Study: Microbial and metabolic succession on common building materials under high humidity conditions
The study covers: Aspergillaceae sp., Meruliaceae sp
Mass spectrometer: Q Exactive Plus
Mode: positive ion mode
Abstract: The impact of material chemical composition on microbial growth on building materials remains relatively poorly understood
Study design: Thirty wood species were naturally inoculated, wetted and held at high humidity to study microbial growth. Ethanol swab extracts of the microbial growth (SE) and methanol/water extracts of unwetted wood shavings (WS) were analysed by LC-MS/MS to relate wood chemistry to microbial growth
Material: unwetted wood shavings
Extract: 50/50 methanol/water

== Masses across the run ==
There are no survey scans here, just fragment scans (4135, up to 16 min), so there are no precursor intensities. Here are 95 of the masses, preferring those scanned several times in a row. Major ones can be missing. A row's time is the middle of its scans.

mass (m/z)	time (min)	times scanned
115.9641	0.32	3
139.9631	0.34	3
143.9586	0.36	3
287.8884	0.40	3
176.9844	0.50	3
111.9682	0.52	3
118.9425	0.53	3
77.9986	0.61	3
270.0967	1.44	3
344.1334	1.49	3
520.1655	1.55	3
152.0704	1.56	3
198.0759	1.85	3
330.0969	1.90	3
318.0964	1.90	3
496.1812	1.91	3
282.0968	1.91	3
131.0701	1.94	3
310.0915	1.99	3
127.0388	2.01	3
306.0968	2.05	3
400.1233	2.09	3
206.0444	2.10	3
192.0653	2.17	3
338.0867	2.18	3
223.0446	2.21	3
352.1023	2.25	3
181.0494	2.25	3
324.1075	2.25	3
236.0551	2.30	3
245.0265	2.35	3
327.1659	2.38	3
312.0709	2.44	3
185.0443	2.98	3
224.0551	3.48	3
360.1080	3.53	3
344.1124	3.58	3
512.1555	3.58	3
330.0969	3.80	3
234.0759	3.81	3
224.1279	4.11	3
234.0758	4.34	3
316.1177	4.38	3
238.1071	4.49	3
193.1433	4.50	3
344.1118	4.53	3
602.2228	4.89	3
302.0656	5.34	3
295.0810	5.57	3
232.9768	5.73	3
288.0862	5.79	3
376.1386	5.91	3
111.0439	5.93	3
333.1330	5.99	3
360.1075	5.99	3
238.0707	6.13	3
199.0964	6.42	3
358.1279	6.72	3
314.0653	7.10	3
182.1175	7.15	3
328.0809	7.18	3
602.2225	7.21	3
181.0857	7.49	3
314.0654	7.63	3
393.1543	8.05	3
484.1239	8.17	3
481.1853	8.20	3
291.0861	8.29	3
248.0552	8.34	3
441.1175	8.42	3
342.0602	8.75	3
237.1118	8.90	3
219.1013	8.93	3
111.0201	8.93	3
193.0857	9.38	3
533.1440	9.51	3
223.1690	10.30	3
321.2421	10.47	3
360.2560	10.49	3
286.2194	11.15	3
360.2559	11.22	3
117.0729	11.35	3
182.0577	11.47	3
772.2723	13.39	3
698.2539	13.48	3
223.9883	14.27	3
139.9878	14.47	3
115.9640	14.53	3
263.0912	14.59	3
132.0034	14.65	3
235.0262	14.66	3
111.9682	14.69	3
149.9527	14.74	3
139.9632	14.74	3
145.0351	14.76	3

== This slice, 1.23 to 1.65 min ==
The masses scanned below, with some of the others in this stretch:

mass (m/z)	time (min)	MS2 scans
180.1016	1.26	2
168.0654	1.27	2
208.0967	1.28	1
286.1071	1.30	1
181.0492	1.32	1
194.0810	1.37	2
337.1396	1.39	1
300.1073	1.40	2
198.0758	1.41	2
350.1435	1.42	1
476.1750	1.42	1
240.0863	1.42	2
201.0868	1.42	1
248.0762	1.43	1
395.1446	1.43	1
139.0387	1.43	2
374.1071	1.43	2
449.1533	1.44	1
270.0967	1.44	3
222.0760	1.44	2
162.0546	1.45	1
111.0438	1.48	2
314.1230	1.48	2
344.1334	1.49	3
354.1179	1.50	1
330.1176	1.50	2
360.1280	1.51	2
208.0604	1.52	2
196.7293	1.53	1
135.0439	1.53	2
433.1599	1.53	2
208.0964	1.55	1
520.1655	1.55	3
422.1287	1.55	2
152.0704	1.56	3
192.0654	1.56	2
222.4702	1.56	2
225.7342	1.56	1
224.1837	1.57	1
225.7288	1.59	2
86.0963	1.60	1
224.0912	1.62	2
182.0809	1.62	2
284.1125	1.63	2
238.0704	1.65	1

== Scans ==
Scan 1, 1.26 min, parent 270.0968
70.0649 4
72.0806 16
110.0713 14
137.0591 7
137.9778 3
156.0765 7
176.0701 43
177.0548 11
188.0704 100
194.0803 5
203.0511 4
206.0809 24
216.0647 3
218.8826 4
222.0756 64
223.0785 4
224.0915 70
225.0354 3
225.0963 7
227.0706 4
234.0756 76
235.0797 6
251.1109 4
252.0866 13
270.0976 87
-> C12H16NO6+; most likely C12H15NO6 as [M+H]+. No structure assigned. (p = 0.96).
Candidates for C12H15NO6 [M+H]+, with the chance of each:
O=C(O)C1Cc2cc(O)c(O)cc2C(C(O)CO)N1 0.34
O=C(O)C1Cc2cc(O)c(O)cc2C(CO)(CO)N1 (in silico) 0.03
other 0.63
Peak assignments:
270.0976 = C12H16NO6+ precursor
252.0866 = C12H14NO5+ (loss of H2O)
234.0756 = C12H12NO4+ (loss of 2 H2O)
224.0915 = C11H14NO4+ (loss of CH2O2)
222.0756 = C11H12NO4+ (loss of CH4O2)
206.0809 = C11H12NO3+ (loss of CH2O2 + H2O)
194.0803 = C10H12NO3+ (loss of C2H4O3)
188.0704 = C11H10NO2+
177.0548 = C10H9O3+ (loss of C2H7NO3)
176.0701 = C10H10NO2+ (loss of C2H6O4)
137.0591 = C8H9O2+
72.0806 = C4H10N+

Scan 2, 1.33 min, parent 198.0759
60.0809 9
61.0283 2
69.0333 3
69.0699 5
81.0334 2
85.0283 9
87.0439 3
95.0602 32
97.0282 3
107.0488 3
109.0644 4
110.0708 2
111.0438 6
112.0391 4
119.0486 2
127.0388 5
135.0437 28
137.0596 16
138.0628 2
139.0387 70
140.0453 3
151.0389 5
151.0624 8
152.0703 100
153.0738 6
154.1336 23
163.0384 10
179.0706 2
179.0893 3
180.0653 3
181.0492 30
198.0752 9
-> The ion is C9H12NO4+. (p = 1.00).
Peak assignments:
198.0752 = C9H12NO4+ precursor
181.0492 = C9H9O4+ (loss of NH3)
163.0384 = C9H7O3+ (loss of H2O + NH3)
152.0703 = C8H10NO2+ (loss of CH2O2)
151.0389 = C8H7O3+ (loss of CH5NO)
139.0387 = C7H7O3+ (loss of C2H5NO)
137.0596 = C8H9O2+ (loss of CH3NO2)
135.0437 = C8H7O2+ (loss of CH5NO2)
127.0388 = C6H7O3+ (loss of C3H5NO)
112.0391 = C5H6NO2+ (loss of C4H6O2)
111.0438 = C6H7O2+ (loss of C3H5NO2)
109.0644 = C7H9O+ (loss of C2H3NO3)
85.0283 = C4H5O2+
69.0699 = C5H9+

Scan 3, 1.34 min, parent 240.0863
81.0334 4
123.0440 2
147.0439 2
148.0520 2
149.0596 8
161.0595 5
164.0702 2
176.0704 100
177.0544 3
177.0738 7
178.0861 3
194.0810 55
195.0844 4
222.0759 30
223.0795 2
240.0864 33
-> The ion is C11H14NO5+. (p = 1.00).
Peak assignments:
240.0864 = C11H14NO5+ precursor
222.0759 = C11H12NO4+ (loss of H2O)
194.0810 = C10H12NO3+ (loss of CH2O2)
176.0704 = C10H10NO2+ (loss of CH2O2 + H2O)
161.0595 = C10H9O2+ (loss of CH5NO3)
149.0596 = C9H9O2+ (loss of C2H5NO3)

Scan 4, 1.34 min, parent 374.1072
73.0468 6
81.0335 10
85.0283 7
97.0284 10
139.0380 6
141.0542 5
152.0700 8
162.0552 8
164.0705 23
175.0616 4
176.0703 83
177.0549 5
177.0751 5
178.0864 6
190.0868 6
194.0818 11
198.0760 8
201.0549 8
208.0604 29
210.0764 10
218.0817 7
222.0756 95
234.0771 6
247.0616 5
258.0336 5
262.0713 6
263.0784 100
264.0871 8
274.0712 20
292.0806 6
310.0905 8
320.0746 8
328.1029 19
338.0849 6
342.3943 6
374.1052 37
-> The ion is C15H20NO10+. (p = 0.99).
Peak assignments:
374.1052 = C15H20NO10+ precursor
328.1029 = C14H18NO8+ (loss of CH2O2)
320.0746 = C15H14NO7+ (loss of 3 H2O)
310.0905 = C14H16NO7+ (loss of CH2O2 + H2O)
292.0806 = C14H14NO6+
274.0712 = C14H12NO5+
264.0871 = C13H14NO5+
263.0784 = C13H13NO5+•
262.0713 = C13H12NO5+
222.0756 = C11H12NO4+
218.0817 = C12H12NO3+
210.0764 = C10H12NO4+
208.0604 = C10H10NO4+
201.0549 = C12H9O3+
198.0760 = C9H12NO4+
194.0818 = C10H12NO3+
190.0868 = C11H12NO2+
178.0864 = C10H12NO2+
177.0549 = C10H9O3+
176.0703 = C10H10NO2+
164.0705 = C9H10NO2+
162.0552 = C9H8NO2+
152.0700 = C8H10NO2+
141.0542 = C7H9O3+
139.0380 = C7H7O3+
97.0284 = C5H5O2+
85.0283 = C4H5O2+
81.0335 = C5H5O+

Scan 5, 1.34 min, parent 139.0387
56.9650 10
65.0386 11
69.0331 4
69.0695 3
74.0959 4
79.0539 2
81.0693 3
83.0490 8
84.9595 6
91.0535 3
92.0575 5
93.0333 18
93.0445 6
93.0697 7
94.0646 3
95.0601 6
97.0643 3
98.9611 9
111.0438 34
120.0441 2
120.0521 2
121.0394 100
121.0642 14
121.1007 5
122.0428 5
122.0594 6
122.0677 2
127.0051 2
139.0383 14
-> C7H7O3+; most likely C7H6O3 as [M+H]+. No structure assigned.

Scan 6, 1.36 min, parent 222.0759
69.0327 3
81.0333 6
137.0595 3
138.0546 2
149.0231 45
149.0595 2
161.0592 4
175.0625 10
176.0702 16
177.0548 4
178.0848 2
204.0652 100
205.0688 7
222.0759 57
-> The ion is C11H12NO4+. (p = 1.00).
Peak assignments:
222.0759 = C11H12NO4+ precursor
204.0652 = C11H10NO3+ (loss of H2O)
177.0548 = C10H9O3+ (loss of CH3NO)
176.0702 = C10H10NO2+ (loss of CH2O2)
175.0625 = C10H9NO2+•
161.0592 = C10H9O2+ (loss of CH3NO2)
149.0231 = C8H5O3+ (loss of C3H7NO)
81.0333 = C5H5O+

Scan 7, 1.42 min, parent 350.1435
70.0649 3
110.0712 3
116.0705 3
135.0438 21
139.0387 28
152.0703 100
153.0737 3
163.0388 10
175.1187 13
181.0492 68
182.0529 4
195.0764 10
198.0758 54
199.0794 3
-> Low-mass fragments fit 152.0703 C8H10NO2+, 139.0387 C7H7O3+. Formula: undetermined. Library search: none.

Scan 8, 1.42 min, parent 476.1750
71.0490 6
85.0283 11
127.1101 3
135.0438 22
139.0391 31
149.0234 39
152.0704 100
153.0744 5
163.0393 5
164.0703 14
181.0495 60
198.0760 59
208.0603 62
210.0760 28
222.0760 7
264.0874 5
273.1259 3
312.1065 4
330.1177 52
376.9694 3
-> Neutral losses: C6H10O4 to 330.1177, C12H20O10 to 152.0704. Formula candidates: C20H30NO12+ 0.86. Top candidate: [M+NH4]+ of C20H26O12. Under C20H30NO12+: peaks explained: 330.1177 C14H20NO8+, 312.1065 C14H18NO7+, 264.0874 C13H14NO5+, 222.0760 C11H12NO4+, 210.0760 C10H12NO4+, 208.0603 C10H10NO4+, 198.0760 C9H12NO4+, 181.0495 C9H9O4+, 164.0703 C9H10NO2+, 163.0393 C9H7O3+, 152.0704 C8H10NO2+, 149.0234 C8H5O3+, 139.0391 C7H7O3+, 135.0438 C8H7O2+, 85.0283 C4H5O2+, 71.0490 C4H7O+. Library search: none.

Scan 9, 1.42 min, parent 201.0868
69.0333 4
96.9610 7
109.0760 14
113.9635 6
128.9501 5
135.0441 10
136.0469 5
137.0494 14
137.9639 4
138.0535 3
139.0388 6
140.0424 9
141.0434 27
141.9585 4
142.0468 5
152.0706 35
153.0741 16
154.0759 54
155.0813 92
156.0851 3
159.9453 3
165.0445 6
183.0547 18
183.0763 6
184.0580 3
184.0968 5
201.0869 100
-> Ion formula probably C8H13N2O4+.

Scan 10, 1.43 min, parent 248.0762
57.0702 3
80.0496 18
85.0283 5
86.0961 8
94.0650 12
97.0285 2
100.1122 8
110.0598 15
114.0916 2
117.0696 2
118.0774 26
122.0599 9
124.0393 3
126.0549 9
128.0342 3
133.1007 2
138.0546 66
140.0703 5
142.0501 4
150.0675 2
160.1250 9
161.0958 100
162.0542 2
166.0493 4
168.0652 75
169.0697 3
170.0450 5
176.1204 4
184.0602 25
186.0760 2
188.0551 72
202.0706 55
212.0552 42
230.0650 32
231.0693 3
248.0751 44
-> Ion formula probably C9H14NO7+. (p = 0.79).
Peak assignments:
248.0751 = C9H14NO7+ precursor
230.0650 = C9H12NO6+ (loss of H2O)
212.0552 = C9H10NO5+ (loss of 2 H2O)
202.0706 = C8H12NO5+ (loss of CH2O2)
188.0551 = C7H10NO5+ (loss of C2H4O2)
184.0602 = C8H10NO4+ (loss of CH2O2 + H2O)
170.0450 = C7H8NO4+ (loss of C2H6O3)
168.0652 = C8H10NO3+ (loss of CH4O4)
142.0501 = C6H8NO3+
140.0703 = C7H10NO2+
138.0546 = C7H8NO2+
126.0549 = C6H8NO2+
122.0599 = C7H8NO+
110.0598 = C6H8NO+
94.0650 = C6H8N+
86.0961 = C5H12N+
85.0283 = C4H5O2+
80.0496 = C5H6N+

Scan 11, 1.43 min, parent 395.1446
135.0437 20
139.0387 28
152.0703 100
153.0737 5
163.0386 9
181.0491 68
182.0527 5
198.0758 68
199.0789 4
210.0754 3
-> The ion is C18H23N2O8+. (p = 1.00).
Peak assignments:
198.0758 = C9H12NO4+
181.0491 = C9H9O4+
163.0386 = C9H7O3+
152.0703 = C8H10NO2+
139.0387 = C7H7O3+
135.0437 = C8H7O2+

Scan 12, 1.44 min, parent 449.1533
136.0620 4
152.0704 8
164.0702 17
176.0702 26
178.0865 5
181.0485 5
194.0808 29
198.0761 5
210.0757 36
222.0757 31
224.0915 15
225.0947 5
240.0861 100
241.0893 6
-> Low-mass fragments fit 152.0704 C8H10NO2+. Formula: undetermined. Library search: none.

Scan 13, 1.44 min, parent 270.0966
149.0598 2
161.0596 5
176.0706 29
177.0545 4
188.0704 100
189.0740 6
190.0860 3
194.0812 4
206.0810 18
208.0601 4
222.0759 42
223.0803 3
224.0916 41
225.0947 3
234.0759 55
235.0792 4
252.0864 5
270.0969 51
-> C12H16NO6+; most likely C12H15NO6 as [M+H]+. No structure assigned. (p = 0.97). Likely class: Tetrahydroisoquinolines.
Candidates for C12H15NO6 [M+H]+, with the chance of each:
O=C(O)C1Cc2cc(O)c(O)cc2C(C(O)CO)N1 0.34
O=C(O)C1Cc2cc(O)c(O)cc2C(CO)(CO)N1 (in silico) 0.03
other 0.63
Peak assignments:
270.0969 = C12H16NO6+ precursor
252.0864 = C12H14NO5+ (loss of H2O)
234.0759 = C12H12NO4+ (loss of 2 H2O)
224.0916 = C11H14NO4+ (loss of CH2O2)
222.0759 = C11H12NO4+ (loss of CH4O2)
206.0810 = C11H12NO3+ (loss of CH2O2 + H2O)
194.0812 = C10H12NO3+ (loss of C2H4O3)
188.0704 = C11H10NO2+
176.0706 = C10H10NO2+ (loss of C2H6O4)
161.0596 = C10H9O2+

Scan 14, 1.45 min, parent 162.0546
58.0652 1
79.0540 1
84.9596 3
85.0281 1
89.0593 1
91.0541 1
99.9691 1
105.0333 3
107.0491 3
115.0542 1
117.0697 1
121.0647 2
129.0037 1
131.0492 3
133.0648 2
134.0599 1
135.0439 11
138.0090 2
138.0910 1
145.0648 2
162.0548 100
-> Ion formula probably C9H8NO2+. (p = 0.90).
Peak assignments:
162.0548 = C9H8NO2+ precursor
135.0439 = C8H7O2+ (loss of HCN)
134.0599 = C8H8NO+ (loss of CO)
107.0491 = C7H7O+ (loss of C2HNO)
105.0333 = C7H5O+ (loss of C2H3NO)
91.0541 = C7H7+ (loss of C2HNO2)
85.0281 = C4H5O2+ (loss of C5H3N)
79.0540 = C6H7+ (loss of C3HNO2)

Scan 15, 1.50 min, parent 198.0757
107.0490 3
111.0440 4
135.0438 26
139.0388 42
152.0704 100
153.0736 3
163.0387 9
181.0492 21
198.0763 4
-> C9H11NO4, seen as [M+H]+. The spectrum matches dopa, NC(Cc1ccc(O)c(O)c1)C(=O)O (MSI level 2). (Carboxylic acids and derivatives).
Peak assignments:
198.0763 = C9H12NO4+ precursor
181.0492 = C9H9O4+ (loss of NH3)
163.0387 = C9H7O3+ (loss of H2O + NH3)
152.0704 = C8H10NO2+ (loss of CH2O2)
139.0388 = C7H7O3+ (loss of C2H5NO)
135.0438 = C8H7O2+ (loss of CH5NO2)
111.0440 = C6H7O2+ (loss of C3H5NO2)
107.0490 = C7H7O+ (loss of C2H5NO3)

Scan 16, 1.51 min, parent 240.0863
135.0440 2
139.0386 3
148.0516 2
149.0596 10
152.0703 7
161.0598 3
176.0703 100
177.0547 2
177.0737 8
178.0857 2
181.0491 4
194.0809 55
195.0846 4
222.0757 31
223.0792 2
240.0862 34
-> C11H14NO5+; most likely C11H13NO5 as [M+H]+. No structure assigned. (p = 0.96).
Peak assignments:
240.0862 = C11H14NO5+ precursor
222.0757 = C11H12NO4+ (loss of H2O)
194.0809 = C10H12NO3+ (loss of CH2O2)
181.0491 = C9H9O4+ (loss of C2H5NO)
176.0703 = C10H10NO2+ (loss of CH2O2 + H2O)
152.0703 = C8H10NO2+ (loss of C3H4O3)
149.0596 = C9H9O2+ (loss of C2H5NO3)

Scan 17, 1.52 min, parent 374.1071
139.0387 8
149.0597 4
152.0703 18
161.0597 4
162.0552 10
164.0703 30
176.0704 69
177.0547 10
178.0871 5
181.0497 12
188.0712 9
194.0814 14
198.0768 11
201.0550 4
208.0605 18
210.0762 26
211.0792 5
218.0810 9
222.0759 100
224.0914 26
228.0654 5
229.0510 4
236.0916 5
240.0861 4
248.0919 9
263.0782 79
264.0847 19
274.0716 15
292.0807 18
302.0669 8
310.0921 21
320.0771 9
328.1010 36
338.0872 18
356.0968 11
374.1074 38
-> C15H20NO10+; most likely C15H19NO10 as [M+H]+. No structure assigned. (p = 0.99). Likely class: Carboxylic acids and derivatives.
Peak assignments:
374.1074 = C15H20NO10+ precursor
356.0968 = C15H18NO9+ (loss of H2O)
338.0872 = C15H16NO8+ (loss of 2 H2O)
328.1010 = C14H18NO8+ (loss of CH2O2)
320.0771 = C15H14NO7+ (loss of 3 H2O)
310.0921 = C14H16NO7+ (loss of CH2O2 + H2O)
302.0669 = C15H12NO6+
292.0807 = C14H14NO6+
274.0716 = C14H12NO5+
263.0782 = C13H13NO5+•
248.0919 = C13H14NO4+
236.0916 = C12H14NO4+
228.0654 = C13H10NO3+
224.0914 = C11H14NO4+
222.0759 = C11H12NO4+
218.0810 = C12H12NO3+
210.0762 = C10H12NO4+
208.0605 = C10H10NO4+
201.0550 = C12H9O3+
198.0768 = C9H12NO4+
194.0814 = C10H12NO3+
188.0712 = C11H10NO2+
181.0497 = C9H9O4+
177.0547 = C10H9O3+
176.0704 = C10H10NO2+
164.0703 = C9H10NO2+
162.0552 = C9H8NO2+
152.0703 = C8H10NO2+
139.0387 = C7H7O3+

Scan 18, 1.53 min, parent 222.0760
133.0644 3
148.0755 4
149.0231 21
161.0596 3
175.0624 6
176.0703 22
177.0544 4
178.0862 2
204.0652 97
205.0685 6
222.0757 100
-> The ion is C11H12NO4+. (p = 1.00).
Peak assignments:
222.0757 = C11H12NO4+ precursor
204.0652 = C11H10NO3+ (loss of H2O)
176.0703 = C10H10NO2+ (loss of CH2O2)
149.0231 = C8H5O3+ (loss of C3H7NO)

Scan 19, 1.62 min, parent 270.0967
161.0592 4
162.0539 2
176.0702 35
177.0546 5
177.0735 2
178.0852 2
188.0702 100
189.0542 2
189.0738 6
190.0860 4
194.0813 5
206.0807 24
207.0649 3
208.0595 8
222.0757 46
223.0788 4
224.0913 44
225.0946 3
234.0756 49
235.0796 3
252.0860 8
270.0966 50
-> C12H16NO6+; most likely C12H15NO6 as [M+H]+. No structure assigned. (p = 0.97). Likely class: Tetrahydroisoquinolines.
Candidates for C12H15NO6 [M+H]+, with the chance of each:
O=C(O)C1Cc2cc(O)c(O)cc2C(C(O)CO)N1 0.34
O=C(O)C1Cc2cc(O)c(O)cc2C(CO)(CO)N1 (in silico) 0.03
other 0.63
Peak assignments:
270.0966 = C12H16NO6+ precursor
252.0860 = C12H14NO5+ (loss of H2O)
234.0756 = C12H12NO4+ (loss of 2 H2O)
224.0913 = C11H14NO4+ (loss of CH2O2)
222.0757 = C11H12NO4+ (loss of CH4O2)
208.0595 = C10H10NO4+ (loss of C2H6O2)
206.0807 = C11H12NO3+ (loss of CH2O2 + H2O)
194.0813 = C10H12NO3+ (loss of C2H4O3)
188.0702 = C11H10NO2+
177.0546 = C10H9O3+ (loss of C2H7NO3)
176.0702 = C10H10NO2+ (loss of C2H6O4)
161.0592 = C10H9O2+

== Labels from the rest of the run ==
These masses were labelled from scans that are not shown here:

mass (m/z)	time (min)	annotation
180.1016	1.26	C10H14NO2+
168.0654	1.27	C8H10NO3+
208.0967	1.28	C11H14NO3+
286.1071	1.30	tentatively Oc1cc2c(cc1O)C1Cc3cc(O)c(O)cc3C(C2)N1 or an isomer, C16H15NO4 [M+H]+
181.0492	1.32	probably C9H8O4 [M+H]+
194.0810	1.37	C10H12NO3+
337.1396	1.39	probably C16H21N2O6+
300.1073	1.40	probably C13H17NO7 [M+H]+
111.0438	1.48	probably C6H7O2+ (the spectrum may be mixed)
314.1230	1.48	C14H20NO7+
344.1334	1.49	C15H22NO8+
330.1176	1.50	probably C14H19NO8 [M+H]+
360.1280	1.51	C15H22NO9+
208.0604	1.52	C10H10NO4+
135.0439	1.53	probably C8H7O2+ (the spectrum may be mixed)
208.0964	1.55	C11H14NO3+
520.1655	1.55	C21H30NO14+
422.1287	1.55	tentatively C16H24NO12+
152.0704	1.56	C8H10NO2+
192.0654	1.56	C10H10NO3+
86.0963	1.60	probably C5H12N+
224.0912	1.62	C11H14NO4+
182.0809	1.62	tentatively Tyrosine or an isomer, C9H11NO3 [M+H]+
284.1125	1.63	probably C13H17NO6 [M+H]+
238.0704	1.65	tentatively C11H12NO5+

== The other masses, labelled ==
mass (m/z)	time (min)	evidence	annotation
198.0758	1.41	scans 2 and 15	putatively dopa, C9H11NO4 [M+H]+
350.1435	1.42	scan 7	not assigned
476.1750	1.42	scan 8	not assigned
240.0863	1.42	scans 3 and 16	probably C11H13NO5 [M+H]+
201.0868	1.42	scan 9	tentatively C8H13N2O4+
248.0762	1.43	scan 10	tentatively C9H14NO7+
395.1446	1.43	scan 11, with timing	probably [2M+H]+ of the molecule that gives 198.0758 (putatively dopa)
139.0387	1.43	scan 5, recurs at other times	probably C7H6O3 [M+H]+ (perhaps background, or a peak's tail)
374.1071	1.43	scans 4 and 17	probably C15H19NO10 [M+H]+
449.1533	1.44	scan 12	not assigned
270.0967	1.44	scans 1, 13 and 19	probably C12H15NO6 [M+H]+
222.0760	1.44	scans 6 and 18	C11H12NO4+
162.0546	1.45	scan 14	tentatively C9H8NO2+
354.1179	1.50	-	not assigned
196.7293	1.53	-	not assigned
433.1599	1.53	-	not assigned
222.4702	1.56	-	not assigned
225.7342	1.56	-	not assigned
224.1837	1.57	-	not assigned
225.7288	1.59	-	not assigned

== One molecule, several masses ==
- At 1.41 min, 2 masses probably come from one molecule, putatively dopa (C9H11NO4): 198.0758 [M+H]+ and 395.1446 [2M+H]+.